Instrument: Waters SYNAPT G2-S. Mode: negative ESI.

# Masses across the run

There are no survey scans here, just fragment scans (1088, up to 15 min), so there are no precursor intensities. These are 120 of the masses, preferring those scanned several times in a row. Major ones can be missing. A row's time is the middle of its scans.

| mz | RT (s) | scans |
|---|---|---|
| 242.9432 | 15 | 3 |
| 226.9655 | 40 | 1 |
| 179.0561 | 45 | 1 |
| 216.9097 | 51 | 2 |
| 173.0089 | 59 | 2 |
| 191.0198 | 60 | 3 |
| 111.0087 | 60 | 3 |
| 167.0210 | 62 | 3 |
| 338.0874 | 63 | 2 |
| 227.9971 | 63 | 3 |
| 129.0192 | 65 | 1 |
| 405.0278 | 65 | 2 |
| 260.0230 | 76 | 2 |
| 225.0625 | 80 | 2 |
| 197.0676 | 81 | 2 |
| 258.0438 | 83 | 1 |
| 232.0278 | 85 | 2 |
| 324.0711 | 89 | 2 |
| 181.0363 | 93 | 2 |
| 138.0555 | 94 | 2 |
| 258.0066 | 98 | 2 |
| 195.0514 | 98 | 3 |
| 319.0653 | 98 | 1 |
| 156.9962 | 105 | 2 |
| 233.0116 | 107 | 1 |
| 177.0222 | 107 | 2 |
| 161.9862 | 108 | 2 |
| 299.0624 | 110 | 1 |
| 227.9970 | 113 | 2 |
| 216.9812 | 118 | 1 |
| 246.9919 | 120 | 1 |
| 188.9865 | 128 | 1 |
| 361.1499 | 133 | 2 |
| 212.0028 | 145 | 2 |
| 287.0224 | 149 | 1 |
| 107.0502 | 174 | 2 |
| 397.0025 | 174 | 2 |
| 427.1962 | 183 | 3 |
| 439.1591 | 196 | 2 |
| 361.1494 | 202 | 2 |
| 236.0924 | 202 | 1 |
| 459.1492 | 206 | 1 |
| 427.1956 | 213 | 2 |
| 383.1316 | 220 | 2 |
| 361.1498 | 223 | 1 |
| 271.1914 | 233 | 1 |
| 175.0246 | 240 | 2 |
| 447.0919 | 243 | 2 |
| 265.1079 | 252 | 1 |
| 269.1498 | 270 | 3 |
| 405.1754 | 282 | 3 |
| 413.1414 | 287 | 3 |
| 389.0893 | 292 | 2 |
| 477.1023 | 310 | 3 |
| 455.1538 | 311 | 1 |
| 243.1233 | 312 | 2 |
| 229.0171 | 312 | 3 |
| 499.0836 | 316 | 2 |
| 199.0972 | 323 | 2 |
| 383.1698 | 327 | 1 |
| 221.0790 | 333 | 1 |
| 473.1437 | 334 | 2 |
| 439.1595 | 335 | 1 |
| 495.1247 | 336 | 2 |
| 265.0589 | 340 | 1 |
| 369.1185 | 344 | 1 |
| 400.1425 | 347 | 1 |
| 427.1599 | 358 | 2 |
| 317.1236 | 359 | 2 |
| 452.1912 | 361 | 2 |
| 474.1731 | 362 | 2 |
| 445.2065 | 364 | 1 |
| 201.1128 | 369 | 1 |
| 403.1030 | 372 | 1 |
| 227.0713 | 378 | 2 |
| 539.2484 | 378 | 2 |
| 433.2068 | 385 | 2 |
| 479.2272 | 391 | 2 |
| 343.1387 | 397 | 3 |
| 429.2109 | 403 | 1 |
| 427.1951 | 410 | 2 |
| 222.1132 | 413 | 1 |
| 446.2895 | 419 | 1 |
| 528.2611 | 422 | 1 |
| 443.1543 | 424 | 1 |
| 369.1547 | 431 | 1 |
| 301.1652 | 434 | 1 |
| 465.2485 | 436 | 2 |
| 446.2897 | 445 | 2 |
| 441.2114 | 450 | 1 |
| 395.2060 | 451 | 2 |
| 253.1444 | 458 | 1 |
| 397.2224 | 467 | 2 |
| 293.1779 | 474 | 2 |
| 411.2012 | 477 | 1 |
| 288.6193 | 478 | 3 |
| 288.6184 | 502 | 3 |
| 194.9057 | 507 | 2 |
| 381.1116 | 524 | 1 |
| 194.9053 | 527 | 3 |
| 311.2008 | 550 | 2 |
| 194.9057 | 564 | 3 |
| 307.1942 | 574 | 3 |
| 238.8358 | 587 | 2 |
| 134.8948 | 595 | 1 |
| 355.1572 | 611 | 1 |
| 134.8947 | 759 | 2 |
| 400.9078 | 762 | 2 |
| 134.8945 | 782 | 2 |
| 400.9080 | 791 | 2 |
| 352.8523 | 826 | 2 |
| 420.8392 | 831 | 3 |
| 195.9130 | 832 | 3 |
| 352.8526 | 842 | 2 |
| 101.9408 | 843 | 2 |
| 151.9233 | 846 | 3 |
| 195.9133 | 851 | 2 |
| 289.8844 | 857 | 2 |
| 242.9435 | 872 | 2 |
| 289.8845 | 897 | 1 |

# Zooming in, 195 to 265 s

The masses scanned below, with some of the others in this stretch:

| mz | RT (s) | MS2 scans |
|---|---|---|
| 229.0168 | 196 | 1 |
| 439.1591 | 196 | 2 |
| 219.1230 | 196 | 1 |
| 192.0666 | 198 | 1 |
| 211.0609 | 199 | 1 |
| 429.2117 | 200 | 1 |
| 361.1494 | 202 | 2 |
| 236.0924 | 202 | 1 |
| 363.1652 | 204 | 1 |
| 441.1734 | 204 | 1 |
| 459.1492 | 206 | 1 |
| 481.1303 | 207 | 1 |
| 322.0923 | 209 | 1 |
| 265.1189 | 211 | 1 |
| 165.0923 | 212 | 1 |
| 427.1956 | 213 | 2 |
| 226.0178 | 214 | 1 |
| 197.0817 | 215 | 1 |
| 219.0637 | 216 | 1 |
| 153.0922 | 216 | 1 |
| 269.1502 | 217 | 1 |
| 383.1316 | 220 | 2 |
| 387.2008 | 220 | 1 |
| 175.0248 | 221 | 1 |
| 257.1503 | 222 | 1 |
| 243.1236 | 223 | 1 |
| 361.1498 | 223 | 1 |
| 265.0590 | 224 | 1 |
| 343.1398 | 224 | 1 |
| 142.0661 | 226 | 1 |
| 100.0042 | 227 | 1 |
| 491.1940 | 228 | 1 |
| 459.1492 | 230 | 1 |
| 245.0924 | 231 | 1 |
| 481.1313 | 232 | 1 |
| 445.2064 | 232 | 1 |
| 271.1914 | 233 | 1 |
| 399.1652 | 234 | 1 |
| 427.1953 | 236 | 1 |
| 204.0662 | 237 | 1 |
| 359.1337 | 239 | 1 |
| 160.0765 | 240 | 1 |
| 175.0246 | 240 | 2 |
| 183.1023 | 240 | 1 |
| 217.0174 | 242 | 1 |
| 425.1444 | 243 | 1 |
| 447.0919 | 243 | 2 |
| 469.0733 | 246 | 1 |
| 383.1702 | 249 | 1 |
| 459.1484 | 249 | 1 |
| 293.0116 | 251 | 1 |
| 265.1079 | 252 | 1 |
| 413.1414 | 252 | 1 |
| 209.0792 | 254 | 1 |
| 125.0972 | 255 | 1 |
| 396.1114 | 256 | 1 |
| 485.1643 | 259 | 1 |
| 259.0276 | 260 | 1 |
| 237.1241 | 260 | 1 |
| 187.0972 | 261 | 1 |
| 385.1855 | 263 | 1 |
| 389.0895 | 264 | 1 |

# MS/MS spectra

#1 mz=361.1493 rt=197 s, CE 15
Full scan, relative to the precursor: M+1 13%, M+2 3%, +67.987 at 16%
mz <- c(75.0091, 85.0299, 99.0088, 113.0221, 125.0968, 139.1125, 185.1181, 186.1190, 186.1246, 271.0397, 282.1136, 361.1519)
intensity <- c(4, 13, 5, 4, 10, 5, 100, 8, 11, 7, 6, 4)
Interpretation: Likely formula C16H26O9 ([M-H]-, ion C16H25O9-). (p = 0.79).
Annotated peaks:
m/z 361.1519 C16H25O9- precursor
m/z 185.1181 C10H17O3-
m/z 139.1125 C9H15O-
m/z 125.0968 C8H13O-
m/z 99.0088 C4H3O3-
m/z 85.0299 C4H5O2-
m/z 75.0091 C2H3O3-

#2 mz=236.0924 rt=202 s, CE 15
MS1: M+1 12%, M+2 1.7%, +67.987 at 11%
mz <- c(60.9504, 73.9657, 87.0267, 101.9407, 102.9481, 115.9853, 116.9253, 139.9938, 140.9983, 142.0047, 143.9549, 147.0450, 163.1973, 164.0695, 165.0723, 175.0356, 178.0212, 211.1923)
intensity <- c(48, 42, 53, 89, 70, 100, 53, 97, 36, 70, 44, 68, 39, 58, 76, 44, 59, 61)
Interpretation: Composition C12H14NO4-; not identified further. This scan alone may not settle the call. Some main peaks are unassigned, so the spectrum may be mixed.

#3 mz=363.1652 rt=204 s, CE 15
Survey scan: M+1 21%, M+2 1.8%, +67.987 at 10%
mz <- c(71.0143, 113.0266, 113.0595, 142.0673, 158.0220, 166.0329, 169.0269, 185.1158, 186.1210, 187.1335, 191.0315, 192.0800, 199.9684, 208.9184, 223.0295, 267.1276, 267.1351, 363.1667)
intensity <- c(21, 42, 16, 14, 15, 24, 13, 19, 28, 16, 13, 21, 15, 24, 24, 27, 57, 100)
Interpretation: Composition C16H27O9-; not identified further. This scan alone may not settle the call. Some main peaks are unassigned, so the spectrum may be mixed.

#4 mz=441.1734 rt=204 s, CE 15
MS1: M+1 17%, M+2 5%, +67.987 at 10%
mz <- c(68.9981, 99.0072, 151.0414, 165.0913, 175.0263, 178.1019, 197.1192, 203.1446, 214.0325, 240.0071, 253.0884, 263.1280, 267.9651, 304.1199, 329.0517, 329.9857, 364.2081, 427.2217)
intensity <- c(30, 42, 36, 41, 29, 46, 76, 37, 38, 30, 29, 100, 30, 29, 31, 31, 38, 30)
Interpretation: No formula scored well. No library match.

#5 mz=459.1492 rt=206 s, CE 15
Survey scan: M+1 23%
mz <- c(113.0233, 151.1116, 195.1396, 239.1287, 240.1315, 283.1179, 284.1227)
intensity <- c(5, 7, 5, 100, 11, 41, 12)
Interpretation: Best ion formula, uncertain: C20H27O12-. This scan alone may not settle the call. (p = 0.76).
Annotated peaks:
m/z 283.1179 C14H19O6-
m/z 239.1287 C13H19O4-
m/z 195.1396 C12H19O2-
m/z 151.1116 C10H15O-
m/z 113.0233 C5H5O3-

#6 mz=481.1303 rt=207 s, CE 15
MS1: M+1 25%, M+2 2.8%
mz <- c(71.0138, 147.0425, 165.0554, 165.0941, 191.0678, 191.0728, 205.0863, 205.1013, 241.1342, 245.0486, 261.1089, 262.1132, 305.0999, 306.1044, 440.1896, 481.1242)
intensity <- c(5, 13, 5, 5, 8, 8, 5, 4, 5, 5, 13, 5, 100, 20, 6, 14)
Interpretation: Best ion formula, uncertain: C20H26NaO12-. This ion alone may not settle the call. (p = 0.75).
Annotated peaks:
m/z 305.0999 C14H18NaO6-
m/z 261.1089 C13H18NaO4-
m/z 191.0728 C11H11O3-
m/z 191.0678 C9H12NaO3-
m/z 165.0554 C9H9O3-
m/z 147.0425 C7H8NaO2-
m/z 71.0138 C3H3O2-

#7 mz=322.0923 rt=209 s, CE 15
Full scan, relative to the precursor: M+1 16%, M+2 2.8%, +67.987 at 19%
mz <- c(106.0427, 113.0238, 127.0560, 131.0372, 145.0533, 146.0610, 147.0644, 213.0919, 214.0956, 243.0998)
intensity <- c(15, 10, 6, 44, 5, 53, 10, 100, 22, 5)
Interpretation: Likely formula C15H17NO7 ([M-H]-, ion C15H16NO7-). This scan alone may not settle the call. (p = 0.86).
Annotated peaks:
m/z 213.0919 C14H13O2-
m/z 146.0610 C9H8NO-
m/z 127.0560 C10H7-
m/z 113.0238 C5H5O3-

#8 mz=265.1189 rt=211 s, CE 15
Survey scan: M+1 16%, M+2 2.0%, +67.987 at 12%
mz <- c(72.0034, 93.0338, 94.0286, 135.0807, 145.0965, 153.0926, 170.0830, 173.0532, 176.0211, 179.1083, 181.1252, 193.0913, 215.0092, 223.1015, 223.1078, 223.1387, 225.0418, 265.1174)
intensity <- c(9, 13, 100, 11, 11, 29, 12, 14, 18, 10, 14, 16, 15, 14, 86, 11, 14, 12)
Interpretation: Likely formula C13H18N2O4 ([M-H]-, ion C13H17N2O4-). This scan alone may not settle the call. (p = 0.83).
Ranked candidates for C13H18N2O4 [M-H]-:
CC(=O)NC(CCCCn1cccc1C=O)C(=O)O (in silico), p=17%
CC(=O)NC(CCCCn1ccccc1=O)C(=O)O (in silico), p=3%
something else, p=80%
Annotated peaks:
m/z 265.1174 C13H17N2O4- precursor
m/z 223.1078 C11H15N2O3- (loss of C2H2O)
m/z 181.1252 C11H17O2- (loss of C2N2O2)
m/z 179.1083 C11H15O2- (loss of C2H2N2O2)
m/z 170.0830 C8H12NO3- (loss of C5H5NO)
m/z 153.0926 C9H13O2-
m/z 135.0807 C9H11O-
m/z 94.0286 C5H4NO-
m/z 93.0338 C6H5O-

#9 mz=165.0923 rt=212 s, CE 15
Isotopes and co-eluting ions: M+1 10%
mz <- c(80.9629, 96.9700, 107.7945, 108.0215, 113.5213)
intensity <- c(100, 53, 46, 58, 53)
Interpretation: Likely formula C10H14O2 ([M-H]-, ion C10H13O2-). Some main peaks are unassigned, so the spectrum may be mixed.

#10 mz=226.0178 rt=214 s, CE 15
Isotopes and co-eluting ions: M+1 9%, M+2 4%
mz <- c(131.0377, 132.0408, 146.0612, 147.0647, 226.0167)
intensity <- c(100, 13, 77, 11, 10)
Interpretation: Likely formula C9H9NO4S ([M-H]-, ion C9H8NO4S-). (p = 0.78).
Ranked candidates for C9H9NO4S [M-H]-:
Cn1ccc2cc(OS(=O)(=O)O)ccc21 (in silico), p=8%
Cn1cc(OS(=O)(=O)O)c2ccccc21 (in silico), p=4%
something else, p=88%
Annotated peaks:
m/z 226.0167 C9H8NO4S- precursor
m/z 146.0612 C9H8NO- (loss of SO3)

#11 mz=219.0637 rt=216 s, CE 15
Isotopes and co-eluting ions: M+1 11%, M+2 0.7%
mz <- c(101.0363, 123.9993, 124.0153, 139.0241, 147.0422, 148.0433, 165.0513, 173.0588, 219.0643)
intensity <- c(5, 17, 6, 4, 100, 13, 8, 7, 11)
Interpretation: Composition C10H12NaO4-; not identified further. This ion alone may not settle the call. (p = 0.97).
Annotated peaks:
m/z 219.0643 C10H12NaO4- precursor
m/z 173.0588 C9H10NaO2- (loss of CH2O2)
m/z 147.0422 C7H8NaO2- (loss of C3H4O2)

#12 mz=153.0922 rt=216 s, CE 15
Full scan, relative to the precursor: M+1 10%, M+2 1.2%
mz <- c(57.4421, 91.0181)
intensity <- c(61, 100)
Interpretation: Likely formula C9H14O2 ([M-H]-, ion C9H13O2-). This scan alone may not settle the call. (p = 0.79).
Ranked candidates for C9H14O2 [M-H]-:
2-hydroxy-3-methyl-4-propan-2-ylcyclopent-2-en-1-one, CC1=C(O)C(=O)CC1C(C)C, p=5%
2-hydroxy-3-(2-methylpropyl)cyclopent-2-en-1-one, CC(C)CC1=C(O)C(=O)CC1, p=3%
2-hydroxy-3-methyl-5-propylcyclopent-2-en-1-one, CCCC1CC(C)=C(O)C1=O, p=3%
something else, p=89%

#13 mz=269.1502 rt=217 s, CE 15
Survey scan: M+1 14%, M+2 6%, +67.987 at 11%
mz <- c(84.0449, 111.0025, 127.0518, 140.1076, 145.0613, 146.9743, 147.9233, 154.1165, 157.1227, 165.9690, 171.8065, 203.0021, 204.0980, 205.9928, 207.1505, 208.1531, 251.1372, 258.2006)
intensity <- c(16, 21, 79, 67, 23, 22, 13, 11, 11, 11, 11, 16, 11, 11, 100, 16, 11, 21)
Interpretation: Likely formula C13H22N2O4 ([M-H]-, ion C13H21N2O4-). (p = 0.78). Likely class: Carboxylic acids and derivatives.
Annotated peaks:
m/z 207.1505 C12H19N2O- (loss of CH2O3)
m/z 157.1227 C9H17O2-
m/z 145.0613 C5H9N2O3-
m/z 140.1076 C8H14NO-
m/z 127.0518 C5H7N2O2-
m/z 84.0449 C4H6NO-

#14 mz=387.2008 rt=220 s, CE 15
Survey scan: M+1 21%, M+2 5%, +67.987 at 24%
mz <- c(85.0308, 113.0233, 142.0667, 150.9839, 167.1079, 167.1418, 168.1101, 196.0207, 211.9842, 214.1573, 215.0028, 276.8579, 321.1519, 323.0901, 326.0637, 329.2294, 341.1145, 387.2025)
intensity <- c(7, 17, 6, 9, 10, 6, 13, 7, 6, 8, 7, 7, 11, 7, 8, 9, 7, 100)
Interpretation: Best ion formula, uncertain: C19H31O8-. This scan alone may not settle the call.

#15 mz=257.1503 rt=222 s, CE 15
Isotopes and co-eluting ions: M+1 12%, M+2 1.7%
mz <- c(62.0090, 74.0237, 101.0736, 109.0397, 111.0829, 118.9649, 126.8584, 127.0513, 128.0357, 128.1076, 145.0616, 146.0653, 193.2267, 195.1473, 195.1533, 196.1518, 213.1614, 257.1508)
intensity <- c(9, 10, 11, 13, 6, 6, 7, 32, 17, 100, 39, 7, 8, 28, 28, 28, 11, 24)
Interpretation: Best ion formula, uncertain: C12H21N2O4-. (p = 0.63). Likely class: Carboxylic acids and derivatives.
Ranked candidates for C12H22N2O4 [M-H]-:
Gln-C7:0, CCCCCCC(=O)NC(CCC(N)=O)C(=O)O, p=21%
4-methylhexanoylglutamine, CCC(C)CCC(=O)NC(CCC(N)=O)C(=O)O, p=8%
5-amino-2-(2,4-dimethylpentanoylamino)-5-oxopentanoic acid, CC(C)CC(C)C(=O)NC(CCC(N)=O)C(=O)O, p=5%
something else, p=66%
Annotated peaks:
m/z 257.1508 C12H21N2O4- precursor
m/z 213.1614 C11H21N2O2- (loss of CO2)
m/z 145.0616 C5H9N2O3-
m/z 128.1076 C7H14NO-
m/z 128.0357 C5H6NO3-
m/z 127.0513 C5H7N2O2-
m/z 111.0829 C7H11O-
m/z 109.0397 C5H5N2O-
m/z 74.0237 C2H4NO2-

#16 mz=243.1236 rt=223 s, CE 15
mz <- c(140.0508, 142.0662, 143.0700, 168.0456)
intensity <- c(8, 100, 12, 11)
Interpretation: Composition C12H19O5-; not identified further. This scan alone may not settle the call. Some main peaks are unassigned, so the spectrum may be mixed. The spectrum may be mixed.

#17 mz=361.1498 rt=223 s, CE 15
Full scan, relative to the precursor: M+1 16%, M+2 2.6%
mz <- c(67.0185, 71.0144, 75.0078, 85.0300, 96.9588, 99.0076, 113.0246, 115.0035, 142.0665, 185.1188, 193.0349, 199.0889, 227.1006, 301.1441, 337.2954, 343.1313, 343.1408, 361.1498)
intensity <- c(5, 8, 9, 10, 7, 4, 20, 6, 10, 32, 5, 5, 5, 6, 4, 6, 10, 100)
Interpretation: Best ion formula, uncertain: C16H25O9-. (p = 0.85).
Annotated peaks:
m/z 361.1498 C16H25O9- precursor
m/z 343.1408 C16H23O8- (loss of H2O)
m/z 193.0349 C6H9O7-
m/z 185.1188 C10H17O3-
m/z 115.0035 C4H3O4-
m/z 113.0246 C5H5O3-
m/z 99.0076 C4H3O3-
m/z 85.0300 C4H5O2-
m/z 75.0078 C2H3O3-
m/z 71.0144 C3H3O2-
m/z 67.0185 C4H3O-

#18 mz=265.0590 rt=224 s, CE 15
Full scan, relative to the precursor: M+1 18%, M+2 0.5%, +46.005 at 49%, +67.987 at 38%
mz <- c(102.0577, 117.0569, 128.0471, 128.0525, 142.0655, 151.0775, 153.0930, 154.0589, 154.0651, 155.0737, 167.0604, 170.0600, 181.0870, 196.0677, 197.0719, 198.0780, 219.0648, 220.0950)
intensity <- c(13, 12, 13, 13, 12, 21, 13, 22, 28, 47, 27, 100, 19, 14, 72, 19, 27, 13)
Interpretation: Composition C13H10N2NaO3-; not identified further. This ion alone may not settle the call.

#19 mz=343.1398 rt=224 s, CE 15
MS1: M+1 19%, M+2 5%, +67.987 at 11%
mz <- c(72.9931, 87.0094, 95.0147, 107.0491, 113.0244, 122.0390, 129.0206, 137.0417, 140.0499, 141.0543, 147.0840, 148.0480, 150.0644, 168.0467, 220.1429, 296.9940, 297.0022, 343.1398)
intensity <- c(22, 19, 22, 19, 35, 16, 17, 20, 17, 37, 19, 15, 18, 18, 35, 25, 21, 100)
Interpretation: Best ion formula, uncertain: C16H23O8-. Some main peaks are unassigned, so the spectrum may be mixed.

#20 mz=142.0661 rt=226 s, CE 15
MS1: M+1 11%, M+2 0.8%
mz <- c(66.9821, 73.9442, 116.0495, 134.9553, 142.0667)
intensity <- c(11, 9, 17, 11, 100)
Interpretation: Likely formula C10H9N ([M-H]-, ion C10H8N-).

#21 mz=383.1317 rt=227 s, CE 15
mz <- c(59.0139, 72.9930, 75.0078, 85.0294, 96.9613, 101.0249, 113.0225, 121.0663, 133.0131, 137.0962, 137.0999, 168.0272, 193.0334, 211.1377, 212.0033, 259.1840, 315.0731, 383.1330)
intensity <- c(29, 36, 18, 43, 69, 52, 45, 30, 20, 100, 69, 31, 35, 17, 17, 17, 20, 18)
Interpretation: Likely formula C16H26O9 ([M+Na-2H]-, ion C16H24NaO9-). This ion alone may not settle the call. (p = 0.73) The spectrum may be mixed.
Annotated peaks:
m/z 383.1330 C16H24NaO9- precursor
m/z 193.0334 C4H10NaO7-
m/z 121.0663 C8H9O-
m/z 113.0225 C3H6NaO3-
m/z 101.0249 C4H5O3-
m/z 85.0294 C4H5O2-
m/z 75.0078 C2H3O3-
m/z 72.9930 C2HO3-
m/z 59.0139 C2H3O2-

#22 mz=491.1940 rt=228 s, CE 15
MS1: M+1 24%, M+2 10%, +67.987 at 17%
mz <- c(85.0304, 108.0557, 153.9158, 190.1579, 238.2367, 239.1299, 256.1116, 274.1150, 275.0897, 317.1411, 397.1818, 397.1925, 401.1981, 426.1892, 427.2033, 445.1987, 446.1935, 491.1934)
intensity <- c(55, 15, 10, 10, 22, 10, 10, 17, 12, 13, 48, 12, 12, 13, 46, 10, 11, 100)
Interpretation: No formula scored well. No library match.

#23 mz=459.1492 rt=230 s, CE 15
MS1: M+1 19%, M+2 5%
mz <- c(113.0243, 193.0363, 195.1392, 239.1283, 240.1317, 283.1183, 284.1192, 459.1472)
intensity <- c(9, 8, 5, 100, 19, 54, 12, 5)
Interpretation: Best ion formula, uncertain: C20H27O12-. This scan alone may not settle the call. (p = 0.77).
Annotated peaks:
m/z 459.1472 C20H27O12- precursor
m/z 283.1183 C14H19O6-
m/z 239.1283 C13H19O4-
m/z 195.1392 C12H19O2-
m/z 193.0363 C6H9O7-
m/z 113.0243 C5H5O3-

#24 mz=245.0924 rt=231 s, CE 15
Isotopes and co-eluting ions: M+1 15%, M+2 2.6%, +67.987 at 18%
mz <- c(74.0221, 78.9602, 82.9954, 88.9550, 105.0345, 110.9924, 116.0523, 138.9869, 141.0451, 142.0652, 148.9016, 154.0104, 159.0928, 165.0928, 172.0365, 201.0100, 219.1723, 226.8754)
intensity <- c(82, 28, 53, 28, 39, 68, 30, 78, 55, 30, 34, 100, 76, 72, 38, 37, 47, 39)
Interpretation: Best ion formula, uncertain: C13H13N2O3-. This scan alone may not settle the call. Some main peaks are unassigned, so the spectrum may be mixed.

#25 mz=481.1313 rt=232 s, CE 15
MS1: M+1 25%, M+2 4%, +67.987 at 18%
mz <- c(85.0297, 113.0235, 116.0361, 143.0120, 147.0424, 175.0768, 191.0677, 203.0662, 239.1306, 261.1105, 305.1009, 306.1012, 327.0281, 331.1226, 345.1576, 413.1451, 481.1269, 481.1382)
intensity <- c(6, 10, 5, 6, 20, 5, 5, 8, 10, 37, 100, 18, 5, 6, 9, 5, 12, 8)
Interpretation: Best ion formula, uncertain: C20H26NaO12-. This ion alone may not settle the call. (p = 0.77).
Annotated peaks:
m/z 481.1382 C20H26NaO12- precursor
m/z 345.1576 C16H25O8-
m/z 305.1009 C14H18NaO6-
m/z 261.1105 C13H18NaO4-
m/z 239.1306 C13H19O4-
m/z 191.0677 C9H12NaO3-
m/z 175.0768 C11H11O2-
m/z 147.0424 C7H8NaO2-
m/z 143.0120 C7H4NaO2-
m/z 85.0297 C4H5O2-

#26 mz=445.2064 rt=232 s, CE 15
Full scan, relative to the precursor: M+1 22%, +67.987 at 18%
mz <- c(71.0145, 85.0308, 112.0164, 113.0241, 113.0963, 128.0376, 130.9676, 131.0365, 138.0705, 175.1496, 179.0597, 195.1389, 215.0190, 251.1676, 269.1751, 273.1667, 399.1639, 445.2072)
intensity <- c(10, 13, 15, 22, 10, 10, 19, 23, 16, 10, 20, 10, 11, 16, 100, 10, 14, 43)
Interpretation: Best ion formula, uncertain: C21H33O10-. (p = 0.75).
Annotated peaks:
m/z 445.2072 C21H33O10- precursor
m/z 399.1639 C19H27O9- (loss of C2H6O)
m/z 269.1751 C15H25O4-
m/z 251.1676 C15H23O3-
m/z 215.0190 C8H7O7-
m/z 195.1389 C12H19O2-
m/z 175.1496 C13H19-
m/z 131.0365 C5H7O4-
m/z 113.0963 C7H13O-
m/z 113.0241 C5H5O3-
m/z 85.0308 C4H5O2-
m/z 71.0145 C3H3O2-

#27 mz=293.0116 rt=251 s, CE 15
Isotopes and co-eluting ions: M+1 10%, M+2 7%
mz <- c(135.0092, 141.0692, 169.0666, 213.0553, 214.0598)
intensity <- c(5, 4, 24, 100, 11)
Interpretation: Precursor loses SO3 to 213.0553. Candidate ion formulas, none certain: C13H9O6S- 0.50. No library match.

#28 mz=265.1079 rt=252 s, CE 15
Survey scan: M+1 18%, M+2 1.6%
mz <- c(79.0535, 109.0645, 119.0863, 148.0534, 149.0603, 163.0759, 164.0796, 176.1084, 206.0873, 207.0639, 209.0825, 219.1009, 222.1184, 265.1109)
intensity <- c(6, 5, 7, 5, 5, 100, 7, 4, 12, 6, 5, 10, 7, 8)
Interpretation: Composition C14H17O5-; not identified further. (p = 0.92).
Annotated peaks:
m/z 265.1109 C14H17O5- precursor
m/z 219.1009 C13H15O3- (loss of CH2O2)
m/z 209.0825 C11H13O4- (loss of C3H4O)
m/z 163.0759 C10H11O2-
m/z 149.0603 C9H9O2-
m/z 119.0863 C9H11-

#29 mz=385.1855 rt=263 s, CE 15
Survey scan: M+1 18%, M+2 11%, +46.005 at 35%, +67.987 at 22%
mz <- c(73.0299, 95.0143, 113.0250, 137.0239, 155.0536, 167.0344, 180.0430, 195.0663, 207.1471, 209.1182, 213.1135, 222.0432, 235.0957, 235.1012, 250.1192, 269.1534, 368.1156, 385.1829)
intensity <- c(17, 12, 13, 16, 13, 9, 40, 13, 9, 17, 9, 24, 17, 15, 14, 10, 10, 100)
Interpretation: No formula scored well. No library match.

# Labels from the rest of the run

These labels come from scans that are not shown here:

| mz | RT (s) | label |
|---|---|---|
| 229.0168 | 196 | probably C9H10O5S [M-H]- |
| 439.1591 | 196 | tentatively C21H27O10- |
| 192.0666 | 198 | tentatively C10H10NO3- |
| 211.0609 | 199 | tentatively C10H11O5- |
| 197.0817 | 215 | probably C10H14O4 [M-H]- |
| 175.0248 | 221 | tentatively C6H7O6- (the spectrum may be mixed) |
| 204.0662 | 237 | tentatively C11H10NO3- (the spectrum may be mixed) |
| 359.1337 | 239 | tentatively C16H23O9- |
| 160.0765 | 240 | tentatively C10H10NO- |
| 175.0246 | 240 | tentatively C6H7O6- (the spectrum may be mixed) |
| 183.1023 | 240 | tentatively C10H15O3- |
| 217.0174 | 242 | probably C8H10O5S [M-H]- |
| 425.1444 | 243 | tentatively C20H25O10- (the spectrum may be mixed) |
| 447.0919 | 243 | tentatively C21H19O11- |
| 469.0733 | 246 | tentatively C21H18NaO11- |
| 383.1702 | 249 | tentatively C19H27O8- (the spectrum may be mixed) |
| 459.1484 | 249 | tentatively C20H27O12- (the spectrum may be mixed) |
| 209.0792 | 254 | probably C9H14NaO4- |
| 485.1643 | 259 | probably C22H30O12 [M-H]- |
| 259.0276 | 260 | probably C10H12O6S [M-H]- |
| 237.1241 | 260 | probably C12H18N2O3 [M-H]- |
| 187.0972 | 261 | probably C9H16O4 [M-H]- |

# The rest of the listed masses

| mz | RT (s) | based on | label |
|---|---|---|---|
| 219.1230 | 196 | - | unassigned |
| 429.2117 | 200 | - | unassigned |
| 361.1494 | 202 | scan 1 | probably C16H26O9 [M-H]- |
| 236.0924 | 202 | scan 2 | probably C12H14NO4- (the spectrum may be mixed) |
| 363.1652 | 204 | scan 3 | probably C16H27O9- (the spectrum may be mixed) |
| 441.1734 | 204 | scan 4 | unassigned |
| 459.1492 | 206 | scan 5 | tentatively C20H27O12- |
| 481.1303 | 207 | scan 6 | tentatively C20H26NaO12- |
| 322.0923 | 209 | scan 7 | probably C15H17NO7 [M-H]- |
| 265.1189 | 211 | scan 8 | probably C13H18N2O4 [M-H]- |
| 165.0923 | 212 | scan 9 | probably C10H14O2 [M-H]- (the spectrum may be mixed) |
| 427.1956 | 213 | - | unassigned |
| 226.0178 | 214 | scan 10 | probably C9H9NO4S [M-H]- |
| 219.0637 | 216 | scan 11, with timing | probably [M+Na-2H]- of the molecule that gives 197.0817 (C10H14O4) |
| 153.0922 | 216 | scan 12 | probably C9H14O2 [M-H]- |
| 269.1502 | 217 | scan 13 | probably C13H22N2O4 [M-H]- |
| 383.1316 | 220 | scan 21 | probably C16H26O9 [M+Na-2H]- (the spectrum may be mixed) |
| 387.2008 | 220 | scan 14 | tentatively C19H31O8- |
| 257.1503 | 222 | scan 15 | tentatively C12H21N2O4- |
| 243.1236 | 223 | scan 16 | probably C12H19O5- (the spectrum may be mixed) |
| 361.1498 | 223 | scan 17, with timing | probably [M-H]- of the molecule that gives 383.1316 (C16H26O9) |
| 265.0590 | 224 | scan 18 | probably C13H10N2NaO3- |
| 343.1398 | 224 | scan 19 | tentatively C16H23O8- (the spectrum may be mixed) |
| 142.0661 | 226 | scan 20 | probably C10H9N [M-H]- |
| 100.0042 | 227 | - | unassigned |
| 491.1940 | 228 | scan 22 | unassigned |
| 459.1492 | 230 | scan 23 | tentatively C20H27O12- |
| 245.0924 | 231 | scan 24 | tentatively C13H13N2O3- (the spectrum may be mixed) |
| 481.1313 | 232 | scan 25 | tentatively C20H26NaO12- |
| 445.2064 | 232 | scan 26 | tentatively C21H33O10- |
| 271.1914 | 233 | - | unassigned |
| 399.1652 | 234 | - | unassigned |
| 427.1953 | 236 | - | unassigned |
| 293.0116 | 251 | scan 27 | unassigned |
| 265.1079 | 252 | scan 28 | C14H17O5- |
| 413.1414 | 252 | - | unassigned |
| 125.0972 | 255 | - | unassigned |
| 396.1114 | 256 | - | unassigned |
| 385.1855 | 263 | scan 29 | unassigned |
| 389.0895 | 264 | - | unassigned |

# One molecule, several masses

- At 215 s, 2 masses probably come from one molecule, C10H14O4: 197.0817 [M-H]- and 219.0637 [M+Na-2H]-.
- At 220 s, 2 masses probably come from one molecule, C16H26O9: 383.1316 [M+Na-2H]- and 361.1498 [M-H]-.